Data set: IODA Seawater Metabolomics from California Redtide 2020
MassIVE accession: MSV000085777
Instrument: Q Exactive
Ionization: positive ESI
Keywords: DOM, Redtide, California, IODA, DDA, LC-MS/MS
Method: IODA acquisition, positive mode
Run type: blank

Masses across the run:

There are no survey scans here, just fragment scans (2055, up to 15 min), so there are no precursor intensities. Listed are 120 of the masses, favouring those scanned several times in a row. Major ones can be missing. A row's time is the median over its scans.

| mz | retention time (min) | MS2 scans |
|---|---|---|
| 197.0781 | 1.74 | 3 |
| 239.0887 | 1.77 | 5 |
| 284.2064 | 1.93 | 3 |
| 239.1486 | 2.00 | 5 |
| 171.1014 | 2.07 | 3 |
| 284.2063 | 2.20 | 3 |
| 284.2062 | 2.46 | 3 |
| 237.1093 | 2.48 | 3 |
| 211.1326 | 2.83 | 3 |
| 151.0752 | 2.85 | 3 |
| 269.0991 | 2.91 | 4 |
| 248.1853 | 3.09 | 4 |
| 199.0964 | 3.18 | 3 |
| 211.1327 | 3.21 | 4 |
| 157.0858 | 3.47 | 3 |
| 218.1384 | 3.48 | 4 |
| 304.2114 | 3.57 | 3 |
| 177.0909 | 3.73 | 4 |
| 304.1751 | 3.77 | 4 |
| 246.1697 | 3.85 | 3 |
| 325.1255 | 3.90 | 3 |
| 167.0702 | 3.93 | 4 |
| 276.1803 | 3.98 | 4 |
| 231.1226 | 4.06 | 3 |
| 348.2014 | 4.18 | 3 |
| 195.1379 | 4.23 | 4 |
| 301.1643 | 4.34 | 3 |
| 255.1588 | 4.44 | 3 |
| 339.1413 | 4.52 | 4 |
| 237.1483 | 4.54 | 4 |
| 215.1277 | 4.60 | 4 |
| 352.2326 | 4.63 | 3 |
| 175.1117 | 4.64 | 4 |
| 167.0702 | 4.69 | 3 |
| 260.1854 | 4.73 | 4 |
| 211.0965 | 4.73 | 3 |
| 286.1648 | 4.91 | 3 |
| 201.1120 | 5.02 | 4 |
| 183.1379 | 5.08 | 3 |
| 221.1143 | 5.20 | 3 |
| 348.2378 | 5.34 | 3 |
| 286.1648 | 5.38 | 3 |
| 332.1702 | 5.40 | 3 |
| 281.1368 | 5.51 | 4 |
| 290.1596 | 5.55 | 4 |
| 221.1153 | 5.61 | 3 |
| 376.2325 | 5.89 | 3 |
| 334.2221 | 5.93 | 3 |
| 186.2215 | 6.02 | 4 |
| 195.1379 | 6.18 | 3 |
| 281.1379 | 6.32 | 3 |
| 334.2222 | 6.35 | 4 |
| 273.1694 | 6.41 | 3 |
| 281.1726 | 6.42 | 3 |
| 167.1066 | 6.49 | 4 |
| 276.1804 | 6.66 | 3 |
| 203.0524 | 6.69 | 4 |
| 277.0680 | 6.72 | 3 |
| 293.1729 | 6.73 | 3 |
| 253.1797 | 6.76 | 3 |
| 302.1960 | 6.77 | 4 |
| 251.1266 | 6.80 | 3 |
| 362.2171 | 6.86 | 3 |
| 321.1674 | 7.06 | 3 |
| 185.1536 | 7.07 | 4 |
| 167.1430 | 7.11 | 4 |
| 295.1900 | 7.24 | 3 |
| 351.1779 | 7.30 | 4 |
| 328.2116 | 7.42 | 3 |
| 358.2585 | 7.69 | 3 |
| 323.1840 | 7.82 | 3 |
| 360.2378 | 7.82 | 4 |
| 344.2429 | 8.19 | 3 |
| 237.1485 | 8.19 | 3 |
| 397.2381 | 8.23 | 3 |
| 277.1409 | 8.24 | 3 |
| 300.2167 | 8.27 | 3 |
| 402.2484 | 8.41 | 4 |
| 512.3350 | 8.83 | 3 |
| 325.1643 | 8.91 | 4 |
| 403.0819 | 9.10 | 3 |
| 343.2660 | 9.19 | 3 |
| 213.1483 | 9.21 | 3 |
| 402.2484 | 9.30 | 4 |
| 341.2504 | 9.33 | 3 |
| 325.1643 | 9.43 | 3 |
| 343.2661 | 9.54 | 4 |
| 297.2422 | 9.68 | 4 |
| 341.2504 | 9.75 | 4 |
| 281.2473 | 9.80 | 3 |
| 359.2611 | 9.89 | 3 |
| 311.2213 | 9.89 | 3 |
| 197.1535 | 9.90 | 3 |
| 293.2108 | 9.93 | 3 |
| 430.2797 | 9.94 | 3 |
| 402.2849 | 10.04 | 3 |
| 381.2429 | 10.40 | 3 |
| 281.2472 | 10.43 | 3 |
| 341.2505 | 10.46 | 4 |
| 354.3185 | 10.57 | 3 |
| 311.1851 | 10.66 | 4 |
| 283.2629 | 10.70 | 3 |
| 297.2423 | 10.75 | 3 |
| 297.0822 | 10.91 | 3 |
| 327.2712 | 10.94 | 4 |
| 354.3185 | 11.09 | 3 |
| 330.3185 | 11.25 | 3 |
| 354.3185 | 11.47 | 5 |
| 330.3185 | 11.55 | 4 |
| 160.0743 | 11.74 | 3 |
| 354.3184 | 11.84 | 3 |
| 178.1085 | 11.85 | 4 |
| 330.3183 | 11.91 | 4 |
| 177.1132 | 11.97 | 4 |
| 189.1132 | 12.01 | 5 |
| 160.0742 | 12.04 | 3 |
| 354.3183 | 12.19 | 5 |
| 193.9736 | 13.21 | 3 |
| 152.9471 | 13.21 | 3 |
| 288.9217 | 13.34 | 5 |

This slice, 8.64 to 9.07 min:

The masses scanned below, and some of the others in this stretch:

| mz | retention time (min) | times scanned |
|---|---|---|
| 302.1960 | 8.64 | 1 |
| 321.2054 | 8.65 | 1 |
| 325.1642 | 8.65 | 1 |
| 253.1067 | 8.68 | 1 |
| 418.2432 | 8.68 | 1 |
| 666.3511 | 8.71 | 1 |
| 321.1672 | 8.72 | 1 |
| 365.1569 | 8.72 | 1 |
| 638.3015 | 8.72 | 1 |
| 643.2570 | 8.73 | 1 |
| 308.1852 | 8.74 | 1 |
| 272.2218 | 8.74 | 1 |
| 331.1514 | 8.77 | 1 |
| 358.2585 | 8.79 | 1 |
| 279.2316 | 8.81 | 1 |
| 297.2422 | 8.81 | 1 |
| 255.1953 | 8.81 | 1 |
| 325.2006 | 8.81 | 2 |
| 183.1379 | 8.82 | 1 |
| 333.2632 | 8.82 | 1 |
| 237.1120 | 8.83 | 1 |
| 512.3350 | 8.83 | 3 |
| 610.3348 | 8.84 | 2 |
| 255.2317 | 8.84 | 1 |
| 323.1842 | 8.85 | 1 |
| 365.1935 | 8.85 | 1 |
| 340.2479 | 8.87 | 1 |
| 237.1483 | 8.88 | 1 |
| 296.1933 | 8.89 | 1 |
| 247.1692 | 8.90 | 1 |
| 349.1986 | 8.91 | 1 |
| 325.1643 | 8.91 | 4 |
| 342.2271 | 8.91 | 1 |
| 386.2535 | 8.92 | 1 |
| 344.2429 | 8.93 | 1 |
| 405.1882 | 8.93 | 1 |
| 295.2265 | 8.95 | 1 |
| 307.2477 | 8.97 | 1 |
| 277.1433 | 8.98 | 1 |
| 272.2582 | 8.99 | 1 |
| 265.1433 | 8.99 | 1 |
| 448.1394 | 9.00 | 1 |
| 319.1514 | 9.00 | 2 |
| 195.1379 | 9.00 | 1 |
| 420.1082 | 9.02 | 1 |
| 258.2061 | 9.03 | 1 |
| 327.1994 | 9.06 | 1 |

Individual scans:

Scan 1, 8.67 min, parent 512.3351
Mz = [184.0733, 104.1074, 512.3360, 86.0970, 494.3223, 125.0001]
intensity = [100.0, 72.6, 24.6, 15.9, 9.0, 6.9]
Tentatively the lipid LPC 16:0;O (C24H50NO8P, [M+H]+). Estimated probability 0.98.
Annotated peaks: 512.3360 C24H51NO8P+ (precursor); 184.0733 C5H15NO4P+; 125.0001 C2H6O4P+; 104.1074 C5H14NO+; 86.0970 C5H12N+

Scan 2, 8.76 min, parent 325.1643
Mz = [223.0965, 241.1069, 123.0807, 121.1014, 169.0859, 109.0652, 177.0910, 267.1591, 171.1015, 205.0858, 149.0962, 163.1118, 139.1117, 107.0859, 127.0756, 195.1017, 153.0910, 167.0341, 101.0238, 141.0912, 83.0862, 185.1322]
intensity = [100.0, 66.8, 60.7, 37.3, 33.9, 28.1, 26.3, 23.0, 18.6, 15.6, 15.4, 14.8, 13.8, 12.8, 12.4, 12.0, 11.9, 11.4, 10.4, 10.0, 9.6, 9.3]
The ion is C17H25O6+. Estimated probability 0.91.
Annotated peaks: 267.1591 C15H23O4+ (loss of C2H2O2); 241.1069 C12H17O5+ (loss of C5H8O); 223.0965 C12H15O4+; 205.0858 C12H13O3+; 195.1017 C11H15O3+; 185.1322 C14H17+; 177.0910 C11H13O2+; 171.1015 C9H15O3+; 169.0859 C9H13O3+; 167.0341 C8H7O4+; 163.1118 C11H15O+; 153.0910 C9H13O2+; 149.0962 C10H13O+; 141.0912 C8H13O2+; 139.1117 C9H15O+; 127.0756 C7H11O2+; 109.0652 C7H9O+; 107.0859 C8H11+; 101.0238 C4H5O3+; 83.0862 C6H11+

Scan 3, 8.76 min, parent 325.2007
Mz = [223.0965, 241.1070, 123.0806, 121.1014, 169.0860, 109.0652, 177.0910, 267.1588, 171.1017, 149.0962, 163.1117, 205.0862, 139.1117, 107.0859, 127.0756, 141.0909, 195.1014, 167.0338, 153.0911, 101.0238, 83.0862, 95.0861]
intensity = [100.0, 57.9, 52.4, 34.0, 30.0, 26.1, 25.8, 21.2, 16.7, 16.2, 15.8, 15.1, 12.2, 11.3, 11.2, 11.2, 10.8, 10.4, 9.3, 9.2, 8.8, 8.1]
Tentative composition C18H29O5+. This scan alone may not settle the call. Estimated probability 0.84.
Annotated peaks: 267.1588 C15H23O4+ (loss of C3H6O); 241.1070 C12H17O5+ (loss of C6H12); 223.0965 C12H15O4+; 195.1014 C11H15O3+; 177.0910 C11H13O2+; 171.1017 C9H15O3+; 169.0860 C9H13O3+; 167.0338 C8H7O4+; 163.1117 C11H15O+; 153.0911 C9H13O2+; 149.0962 C10H13O+; 141.0909 C8H13O2+; 139.1117 C9H15O+; 127.0756 C7H11O2+; 109.0652 C7H9O+; 107.0859 C8H11+; 101.0238 C4H5O3+; 95.0861 C7H11+; 83.0862 C6H11+

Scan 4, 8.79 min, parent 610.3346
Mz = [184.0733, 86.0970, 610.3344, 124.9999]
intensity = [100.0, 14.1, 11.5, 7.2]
Tentatively the lipid PS 22:1;O (C28H52NO11P, [M+H]+). This scan alone may not settle the call. Estimated probability 0.65.
Annotated peaks: 610.3344 C28H53NO11P+ (precursor); 184.0733 C5H15NO4P+; 124.9999 C2H6O4P+; 86.0970 C5H12N+

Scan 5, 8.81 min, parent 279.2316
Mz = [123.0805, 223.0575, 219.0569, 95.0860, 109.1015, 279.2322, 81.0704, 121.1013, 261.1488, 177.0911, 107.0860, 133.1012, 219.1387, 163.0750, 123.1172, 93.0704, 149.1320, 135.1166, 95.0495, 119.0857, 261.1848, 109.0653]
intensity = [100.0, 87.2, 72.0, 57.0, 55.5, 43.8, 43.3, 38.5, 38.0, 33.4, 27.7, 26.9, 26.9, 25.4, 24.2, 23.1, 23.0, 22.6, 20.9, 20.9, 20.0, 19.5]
The ion is C18H31O2+. Estimated probability 1.00.
Annotated peaks: 279.2322 C18H31O2+ (precursor); 149.1320 C11H17+; 135.1166 C10H15+; 123.1172 C9H15+; 119.0857 C9H11+; 109.1015 C8H13+; 109.0653 C7H9O+; 107.0860 C8H11+; 95.0860 C7H11+; 95.0495 C6H7O+; 93.0704 C7H9+; 81.0704 C6H9+

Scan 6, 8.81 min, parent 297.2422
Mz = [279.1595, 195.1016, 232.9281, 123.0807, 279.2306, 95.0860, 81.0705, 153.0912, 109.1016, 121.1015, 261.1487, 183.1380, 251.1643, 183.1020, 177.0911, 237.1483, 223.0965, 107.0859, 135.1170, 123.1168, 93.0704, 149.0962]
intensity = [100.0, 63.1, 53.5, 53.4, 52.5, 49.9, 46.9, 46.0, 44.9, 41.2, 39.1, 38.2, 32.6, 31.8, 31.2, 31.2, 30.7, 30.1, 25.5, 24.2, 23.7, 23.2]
The ion is C18H33O3+. Estimated probability 0.99.
Annotated peaks: 183.1380 C11H19O2+; 183.1020 C10H15O3+; 153.0912 C9H13O2+; 149.0962 C10H13O+; 135.1170 C10H15+; 123.1168 C9H15+; 109.1016 C8H13+; 107.0859 C8H11+; 95.0860 C7H11+; 93.0704 C7H9+; 81.0705 C6H9+

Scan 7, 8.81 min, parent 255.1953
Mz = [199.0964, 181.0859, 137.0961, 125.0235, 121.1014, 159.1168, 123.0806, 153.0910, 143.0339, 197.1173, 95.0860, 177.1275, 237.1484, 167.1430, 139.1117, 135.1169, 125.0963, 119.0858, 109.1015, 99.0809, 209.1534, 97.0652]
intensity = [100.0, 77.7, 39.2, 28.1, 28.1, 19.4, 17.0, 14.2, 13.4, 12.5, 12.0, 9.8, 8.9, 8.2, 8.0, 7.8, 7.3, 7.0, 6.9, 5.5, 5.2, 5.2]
Likely formula C15H26O3 ([M+H]+, ion C15H27O3+).

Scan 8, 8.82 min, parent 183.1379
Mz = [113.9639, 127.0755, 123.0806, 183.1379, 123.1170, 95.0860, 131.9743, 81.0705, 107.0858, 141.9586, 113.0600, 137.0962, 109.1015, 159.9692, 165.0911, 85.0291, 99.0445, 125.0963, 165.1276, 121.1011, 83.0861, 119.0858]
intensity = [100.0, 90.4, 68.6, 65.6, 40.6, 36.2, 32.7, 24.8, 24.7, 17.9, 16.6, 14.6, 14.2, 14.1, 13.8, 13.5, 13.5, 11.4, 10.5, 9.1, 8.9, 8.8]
Likely formula C11H18O2 ([M+H]+, ion C11H19O2+). Estimated probability 0.74.
Annotated peaks: 183.1379 C11H19O2+ (precursor); 165.1276 C11H17O+ (loss of H2O); 127.0755 C7H11O2+ (loss of C4H8); 125.0963 C8H13O+ (loss of C3H6O); 123.1170 C9H15+ (loss of C2H4O2); 119.0858 C9H11+; 113.0600 C6H9O2+ (loss of C5H10); 109.1015 C8H13+ (loss of C3H6O2); 107.0858 C8H11+ (loss of C3H8O2); 99.0445 C5H7O2+ (loss of C6H12); 95.0860 C7H11+ (loss of C4H8O2); 85.0291 C4H5O2+ (loss of C7H14); 83.0861 C6H11+; 81.0705 C6H9+

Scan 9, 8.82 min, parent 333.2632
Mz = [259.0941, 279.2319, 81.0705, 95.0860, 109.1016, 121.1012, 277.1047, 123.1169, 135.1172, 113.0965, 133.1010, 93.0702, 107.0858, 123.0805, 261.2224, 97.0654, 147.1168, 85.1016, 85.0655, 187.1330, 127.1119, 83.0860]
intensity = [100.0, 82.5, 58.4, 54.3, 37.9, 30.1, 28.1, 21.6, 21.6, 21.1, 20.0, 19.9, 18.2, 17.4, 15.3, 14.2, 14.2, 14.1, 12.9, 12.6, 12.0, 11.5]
The ion is C18H37O5+. Estimated probability 1.00. Class: Fatty Acyls.
Annotated peaks: 279.2319 C18H31O2+ (loss of 3 H2O); 261.2224 C18H29O+; 187.1330 C10H19O3+; 147.1168 C11H15+; 135.1172 C10H15+; 127.1119 C8H15O+; 123.1169 C9H15+; 113.0965 C7H13O+; 109.1016 C8H13+; 107.0858 C8H11+; 97.0654 C6H9O+; 95.0860 C7H11+; 93.0702 C7H9+; 85.1016 C6H13+; 85.0655 C5H9O+; 83.0860 C6H11+; 81.0705 C6H9+

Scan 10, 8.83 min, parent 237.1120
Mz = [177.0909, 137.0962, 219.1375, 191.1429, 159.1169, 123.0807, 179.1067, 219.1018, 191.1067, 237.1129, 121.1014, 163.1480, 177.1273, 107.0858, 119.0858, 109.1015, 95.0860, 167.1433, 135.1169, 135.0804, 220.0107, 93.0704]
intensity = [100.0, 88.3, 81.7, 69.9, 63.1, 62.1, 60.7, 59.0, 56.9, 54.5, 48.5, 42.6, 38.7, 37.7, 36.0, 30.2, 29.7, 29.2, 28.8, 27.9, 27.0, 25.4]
The ion is C13H17O4+. Estimated probability 1.00.
Annotated peaks: 237.1129 C13H17O4+ (precursor); 219.1018 C13H15O3+ (loss of H2O); 191.1067 C12H15O2+ (loss of CH2O2); 179.1067 C11H15O2+ (loss of C2H2O2); 177.0909 C11H13O2+ (loss of C2H4O2); 159.1169 C12H15+ (loss of CH2O4); 135.1169 C10H15+; 119.0858 C9H11+; 109.1015 C8H13+; 107.0858 C8H11+; 95.0860 C7H11+; 93.0704 C7H9+

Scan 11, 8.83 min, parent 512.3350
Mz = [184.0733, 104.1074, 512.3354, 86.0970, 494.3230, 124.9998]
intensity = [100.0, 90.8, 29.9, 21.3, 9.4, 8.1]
Tentatively the lipid LPC 16:0;O (C24H50NO8P, [M+H]+). Estimated probability 0.98.
Annotated peaks: 512.3354 C24H51NO8P+ (precursor); 184.0733 C5H15NO4P+; 124.9998 C2H6O4P+; 104.1074 C5H14NO+; 86.0970 C5H12N+

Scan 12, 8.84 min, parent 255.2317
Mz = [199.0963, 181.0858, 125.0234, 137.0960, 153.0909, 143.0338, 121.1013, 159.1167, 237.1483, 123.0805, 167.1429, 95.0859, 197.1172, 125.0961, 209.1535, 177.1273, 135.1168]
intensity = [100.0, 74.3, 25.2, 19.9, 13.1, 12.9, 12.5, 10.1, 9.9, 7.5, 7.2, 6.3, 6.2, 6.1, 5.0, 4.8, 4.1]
Tentative composition C16H31O2+. Much of the strong signal is not assigned to this ion.

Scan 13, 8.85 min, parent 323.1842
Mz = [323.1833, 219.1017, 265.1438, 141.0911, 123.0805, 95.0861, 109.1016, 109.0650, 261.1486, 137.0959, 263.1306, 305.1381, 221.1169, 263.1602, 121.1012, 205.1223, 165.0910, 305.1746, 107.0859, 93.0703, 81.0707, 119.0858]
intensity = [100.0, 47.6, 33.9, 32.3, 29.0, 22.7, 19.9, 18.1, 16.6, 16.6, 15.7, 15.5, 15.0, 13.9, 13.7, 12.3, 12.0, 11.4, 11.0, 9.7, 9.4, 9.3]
Neutral losses: H2O to 305.1746. Ranked ion formulas (unconfirmed): C18H27O5+, score 0.84. The first would be C18H26O5 as [M+H]+. If C18H27O5+: fragment formulas: 305.1746 C18H25O4+, 265.1438 C15H21O4+, 261.1486 C16H21O3+, 219.1017 C13H15O3+, 205.1223 C13H17O2+, 165.0910 C10H13O2+, 141.0911 C8H13O2+, 119.0858 C9H11+, 109.1016 C8H13+, 109.0650 C7H9O+, 107.0859 C8H11+, 95.0861 C7H11+, 93.0703 C7H9+, 81.0707 C6H9+. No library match.

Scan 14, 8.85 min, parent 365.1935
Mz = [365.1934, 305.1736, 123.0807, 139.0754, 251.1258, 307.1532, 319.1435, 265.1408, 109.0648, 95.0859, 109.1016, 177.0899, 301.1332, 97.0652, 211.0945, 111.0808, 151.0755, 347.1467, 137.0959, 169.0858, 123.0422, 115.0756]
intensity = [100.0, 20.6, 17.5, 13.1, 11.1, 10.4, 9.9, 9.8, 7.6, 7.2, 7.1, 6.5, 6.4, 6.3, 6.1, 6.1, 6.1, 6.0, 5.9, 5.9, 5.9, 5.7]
Likely formula C18H30O6 ([M+Na]+, ion C18H30NaO6+). Estimated probability 0.82.
Annotated peaks: 365.1934 C18H30NaO6+ (precursor); 307.1532 C15H24NaO5+ (loss of C3H6O); 305.1736 C16H26NaO4+ (loss of C2H4O2); 265.1408 C13H22NaO4+; 251.1258 C12H20NaO4+; 211.0945 C9H16NaO4+; 177.0899 C9H14NaO2+; 169.0858 C9H13O3+; 151.0755 C9H11O2+; 139.0754 C8H11O2+; 123.0422 C5H8NaO2+; 115.0756 C6H11O2+; 111.0808 C7H11O+; 109.1016 C8H13+; 109.0648 C7H9O+; 97.0652 C6H9O+; 95.0859 C7H11+

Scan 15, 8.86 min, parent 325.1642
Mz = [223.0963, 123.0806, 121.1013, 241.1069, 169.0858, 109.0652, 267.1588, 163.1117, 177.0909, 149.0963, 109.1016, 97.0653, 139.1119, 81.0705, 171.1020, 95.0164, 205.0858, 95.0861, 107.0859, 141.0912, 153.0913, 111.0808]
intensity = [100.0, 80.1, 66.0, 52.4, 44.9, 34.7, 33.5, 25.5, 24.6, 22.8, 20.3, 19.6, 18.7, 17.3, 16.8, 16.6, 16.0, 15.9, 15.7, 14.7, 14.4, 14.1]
The ion is C17H25O6+. Estimated probability 0.91.
Annotated peaks: 267.1588 C15H23O4+ (loss of C2H2O2); 241.1069 C12H17O5+ (loss of C5H8O); 223.0963 C12H15O4+; 205.0858 C12H13O3+; 177.0909 C11H13O2+; 171.1020 C9H15O3+; 169.0858 C9H13O3+; 163.1117 C11H15O+; 153.0913 C9H13O2+; 149.0963 C10H13O+; 141.0912 C8H13O2+; 139.1119 C9H15O+; 111.0808 C7H11O+; 109.1016 C8H13+; 109.0652 C7H9O+; 107.0859 C8H11+; 97.0653 C6H9O+; 95.0861 C7H11+; 81.0705 C6H9+

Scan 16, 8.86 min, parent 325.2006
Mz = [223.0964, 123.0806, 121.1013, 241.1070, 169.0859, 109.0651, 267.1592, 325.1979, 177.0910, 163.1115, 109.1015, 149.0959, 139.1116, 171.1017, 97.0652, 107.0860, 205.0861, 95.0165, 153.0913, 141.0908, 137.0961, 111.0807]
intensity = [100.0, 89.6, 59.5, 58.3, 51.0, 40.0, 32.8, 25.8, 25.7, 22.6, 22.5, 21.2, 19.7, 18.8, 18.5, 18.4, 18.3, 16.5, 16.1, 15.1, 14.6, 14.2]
The ion is C18H29O5+. This scan alone may not settle the call. Estimated probability 0.97.
Annotated peaks: 267.1592 C15H23O4+ (loss of C3H6O); 241.1070 C12H17O5+ (loss of C6H12); 223.0964 C12H15O4+; 177.0910 C11H13O2+; 171.1017 C9H15O3+; 169.0859 C9H13O3+; 163.1115 C11H15O+; 153.0913 C9H13O2+; 149.0959 C10H13O+; 141.0908 C8H13O2+; 139.1116 C9H15O+; 111.0807 C7H11O+; 109.1015 C8H13+; 109.0651 C7H9O+; 107.0860 C8H11+; 97.0652 C6H9O+

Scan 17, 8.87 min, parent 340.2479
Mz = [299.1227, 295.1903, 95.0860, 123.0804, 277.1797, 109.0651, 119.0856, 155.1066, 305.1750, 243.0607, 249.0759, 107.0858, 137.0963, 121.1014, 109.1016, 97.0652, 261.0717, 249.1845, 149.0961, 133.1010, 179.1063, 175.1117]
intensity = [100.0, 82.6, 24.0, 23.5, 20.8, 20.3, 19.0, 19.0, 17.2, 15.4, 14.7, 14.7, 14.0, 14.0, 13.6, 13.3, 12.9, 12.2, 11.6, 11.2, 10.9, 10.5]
Likely formula C19H30O4 ([M+NH4]+, ion C19H34NO4+). Estimated probability 0.82.
Annotated peaks: 295.1903 C17H27O4+ (loss of C2H7N); 277.1797 C17H25O3+; 179.1063 C11H15O2+; 175.1117 C12H15O+; 155.1066 C9H15O2+; 149.0961 C10H13O+; 119.0856 C9H11+; 109.1016 C8H13+; 109.0651 C7H9O+; 107.0858 C8H11+; 97.0652 C6H9O+; 95.0860 C7H11+

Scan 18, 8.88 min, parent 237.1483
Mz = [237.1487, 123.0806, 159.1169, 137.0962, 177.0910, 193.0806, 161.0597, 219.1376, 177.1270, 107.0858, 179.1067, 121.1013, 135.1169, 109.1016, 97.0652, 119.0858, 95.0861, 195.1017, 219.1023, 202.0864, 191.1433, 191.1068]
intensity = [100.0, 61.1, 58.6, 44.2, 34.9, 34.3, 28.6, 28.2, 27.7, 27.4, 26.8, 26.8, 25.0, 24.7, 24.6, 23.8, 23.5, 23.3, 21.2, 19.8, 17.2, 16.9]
The ion is C14H21O3+. Estimated probability 1.00.
Annotated peaks: 237.1487 C14H21O3+ (precursor); 195.1017 C11H15O3+ (loss of C3H6); 191.1433 C13H19O+ (loss of CH2O2); 191.1068 C12H15O2+ (loss of C2H6O); 179.1067 C11H15O2+ (loss of C3H6O); 177.1270 C12H17O+ (loss of C2H4O2); 177.0910 C11H13O2+ (loss of C3H8O); 159.1169 C12H15+ (loss of C2H6O3); 135.1169 C10H15+; 119.0858 C9H11+; 109.1016 C8H13+; 107.0858 C8H11+; 97.0652 C6H9O+; 95.0861 C7H11+

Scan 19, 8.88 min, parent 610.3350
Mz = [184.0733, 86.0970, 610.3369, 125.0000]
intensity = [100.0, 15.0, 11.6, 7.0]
Tentatively the lipid PS 22:1;O (C28H52NO11P, [M+H]+). Estimated probability 0.80.
Annotated peaks: 610.3369 C28H53NO11P+ (precursor); 184.0733 C5H15NO4P+; 125.0000 C2H6O4P+; 86.0970 C5H12N+

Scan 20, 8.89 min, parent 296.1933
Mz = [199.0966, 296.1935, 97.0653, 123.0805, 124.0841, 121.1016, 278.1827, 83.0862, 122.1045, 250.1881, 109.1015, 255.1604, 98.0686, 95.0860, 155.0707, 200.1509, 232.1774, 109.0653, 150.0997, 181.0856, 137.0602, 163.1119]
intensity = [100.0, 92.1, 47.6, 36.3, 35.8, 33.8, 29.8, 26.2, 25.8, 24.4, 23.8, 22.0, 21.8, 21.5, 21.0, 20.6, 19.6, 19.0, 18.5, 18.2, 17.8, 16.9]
Neutral losses: H2O to 278.1827, CH2O2 to 250.1881, CH2O2 + H2O to 232.1774. Low-mass fragments fit 109.1015 C8H13+, 97.0653 C6H9O+, 95.0860 C7H11+, 83.0862 C6H11+. No confident formula. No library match.

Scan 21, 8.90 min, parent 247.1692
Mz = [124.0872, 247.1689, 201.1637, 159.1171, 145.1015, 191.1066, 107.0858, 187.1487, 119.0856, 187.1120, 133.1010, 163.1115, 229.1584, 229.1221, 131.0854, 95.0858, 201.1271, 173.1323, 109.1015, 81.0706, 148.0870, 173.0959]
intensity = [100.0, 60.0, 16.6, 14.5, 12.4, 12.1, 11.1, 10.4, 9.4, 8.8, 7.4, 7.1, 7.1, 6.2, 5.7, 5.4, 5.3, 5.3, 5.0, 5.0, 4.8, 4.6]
The ion is C16H23O2+. This ion alone may not settle the call.

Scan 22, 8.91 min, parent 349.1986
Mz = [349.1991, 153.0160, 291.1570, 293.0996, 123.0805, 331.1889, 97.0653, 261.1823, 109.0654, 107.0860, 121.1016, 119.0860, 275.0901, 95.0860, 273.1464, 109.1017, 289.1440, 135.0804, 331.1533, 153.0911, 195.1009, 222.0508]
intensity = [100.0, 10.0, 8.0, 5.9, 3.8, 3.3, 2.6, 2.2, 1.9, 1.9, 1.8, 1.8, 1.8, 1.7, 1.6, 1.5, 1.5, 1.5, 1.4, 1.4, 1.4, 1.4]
Likely formula C18H30O5 ([M+Na]+, ion C18H30NaO5+). Estimated probability 0.92.
Annotated peaks: 349.1991 C18H30NaO5+ (precursor); 331.1889 C18H28NaO4+ (loss of H2O); 291.1570 C15H24NaO4+ (loss of C3H6O); 273.1464 C15H22NaO3+ (loss of C3H8O2); 261.1823 C15H26NaO2+ (loss of C3H4O3); 222.0508 C9H11NaO5+•; 153.0911 C9H13O2+; 153.0160 C5H6NaO4+; 119.0860 C9H11+; 109.1017 C8H13+; 109.0654 C7H9O+; 107.0860 C8H11+; 97.0653 C6H9O+; 95.0860 C7H11+

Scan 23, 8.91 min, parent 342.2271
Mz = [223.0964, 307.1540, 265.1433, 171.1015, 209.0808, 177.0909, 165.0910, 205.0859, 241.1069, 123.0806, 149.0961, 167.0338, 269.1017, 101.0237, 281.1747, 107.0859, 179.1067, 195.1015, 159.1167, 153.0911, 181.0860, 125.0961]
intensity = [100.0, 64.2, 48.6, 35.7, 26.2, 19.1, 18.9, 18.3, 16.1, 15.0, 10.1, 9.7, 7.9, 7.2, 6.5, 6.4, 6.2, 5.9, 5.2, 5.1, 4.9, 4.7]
Tentative composition C18H32NO5+. Much of the strong signal is not assigned to this ion.

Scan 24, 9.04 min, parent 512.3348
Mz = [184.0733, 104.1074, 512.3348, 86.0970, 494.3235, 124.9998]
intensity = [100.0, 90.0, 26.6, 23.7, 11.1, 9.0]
Tentatively the lipid LPC 16:0;O (C24H50NO8P, [M+H]+). Estimated probability 0.97.
Annotated peaks: 512.3348 C24H51NO8P+ (precursor); 494.3235 C24H49NO7P+ (loss of H2O); 184.0733 C5H15NO4P+; 124.9998 C2H6O4P+; 104.1074 C5H14NO+; 86.0970 C5H12N+

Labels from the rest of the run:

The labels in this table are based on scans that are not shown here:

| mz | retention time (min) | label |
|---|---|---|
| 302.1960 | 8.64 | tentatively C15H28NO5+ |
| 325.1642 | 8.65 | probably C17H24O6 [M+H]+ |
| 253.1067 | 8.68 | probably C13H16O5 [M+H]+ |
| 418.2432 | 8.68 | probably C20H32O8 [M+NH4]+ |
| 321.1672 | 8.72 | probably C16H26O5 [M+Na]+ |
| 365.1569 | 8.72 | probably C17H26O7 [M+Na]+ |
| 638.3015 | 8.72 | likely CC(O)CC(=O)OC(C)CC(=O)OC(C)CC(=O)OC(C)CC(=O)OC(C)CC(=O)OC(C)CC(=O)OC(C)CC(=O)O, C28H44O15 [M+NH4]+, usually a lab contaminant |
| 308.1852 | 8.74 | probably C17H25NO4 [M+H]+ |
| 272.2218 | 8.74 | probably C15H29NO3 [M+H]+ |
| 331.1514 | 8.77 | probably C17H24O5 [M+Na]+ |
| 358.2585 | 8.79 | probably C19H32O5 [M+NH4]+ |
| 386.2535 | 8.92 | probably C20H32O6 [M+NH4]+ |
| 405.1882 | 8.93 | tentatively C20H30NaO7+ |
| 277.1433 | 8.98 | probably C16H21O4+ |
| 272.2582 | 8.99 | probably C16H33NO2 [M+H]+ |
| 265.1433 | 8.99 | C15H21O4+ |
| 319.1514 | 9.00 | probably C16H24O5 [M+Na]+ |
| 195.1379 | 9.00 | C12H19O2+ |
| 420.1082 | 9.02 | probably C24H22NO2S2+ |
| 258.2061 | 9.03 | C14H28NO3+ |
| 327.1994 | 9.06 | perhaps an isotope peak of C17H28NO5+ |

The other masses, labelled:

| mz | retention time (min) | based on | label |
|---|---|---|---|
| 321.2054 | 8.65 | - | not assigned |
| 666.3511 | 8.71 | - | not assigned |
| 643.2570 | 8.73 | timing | probably [M+Na]+ of the molecule that gives 638.3015 (C28H44O15), usually a lab contaminant |
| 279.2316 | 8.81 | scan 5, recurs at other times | C18H31O2+ (perhaps background, or a peak's tail) |
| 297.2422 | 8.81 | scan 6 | C18H33O3+ |
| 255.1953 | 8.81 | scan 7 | probably C15H26O3 [M+H]+ |
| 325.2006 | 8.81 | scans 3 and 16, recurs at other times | tentatively C18H29O5+ (perhaps background, or a peak's tail) |
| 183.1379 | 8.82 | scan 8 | probably C11H18O2 [M+H]+ |
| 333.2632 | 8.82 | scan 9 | C18H37O5+ |
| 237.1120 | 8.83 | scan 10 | C13H17O4+ |
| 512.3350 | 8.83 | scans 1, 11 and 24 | tentatively LPC 16:0;O, C24H50NO8P [M+H]+ |
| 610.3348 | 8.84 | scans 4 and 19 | tentatively PS 22:1;O, C28H52NO11P [M+H]+ |
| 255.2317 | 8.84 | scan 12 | tentatively C16H31O2+ (the spectrum may be mixed) |
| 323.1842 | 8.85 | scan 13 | not assigned |
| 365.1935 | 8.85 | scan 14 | probably C18H30O6 [M+Na]+ |
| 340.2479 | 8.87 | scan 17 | probably C19H30O4 [M+NH4]+ |
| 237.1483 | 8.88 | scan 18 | C14H21O3+ |
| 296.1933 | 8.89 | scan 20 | not assigned |
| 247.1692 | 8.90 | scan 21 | probably C16H23O2+ |
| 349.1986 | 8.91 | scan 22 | probably C18H30O5 [M+Na]+ |
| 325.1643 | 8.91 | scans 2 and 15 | C17H25O6+ |
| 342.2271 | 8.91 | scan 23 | tentatively C18H32NO5+ (the spectrum may be mixed) |
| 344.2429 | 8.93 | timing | probably [M+NH4]+ of the molecule that gives 349.1986 (C18H30O5) |
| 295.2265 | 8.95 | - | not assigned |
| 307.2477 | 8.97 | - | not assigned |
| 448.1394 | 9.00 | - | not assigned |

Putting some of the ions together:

- At 8.72 min, 2 masses probably come from one molecule, likely CC(O)CC(=O)OC(C)CC(=O)OC(C)CC(=O)OC(C)CC(=O)OC(C)CC(=O)OC(C)CC(=O)OC(C)CC(=O)O (C28H44O15), usually a lab contaminant: 638.3015 [M+NH4]+ and 643.2570 [M+Na]+.
- At 8.91 min, 2 masses probably come from one molecule, C18H30O5: 349.1986 [M+Na]+ and 344.2429 [M+NH4]+.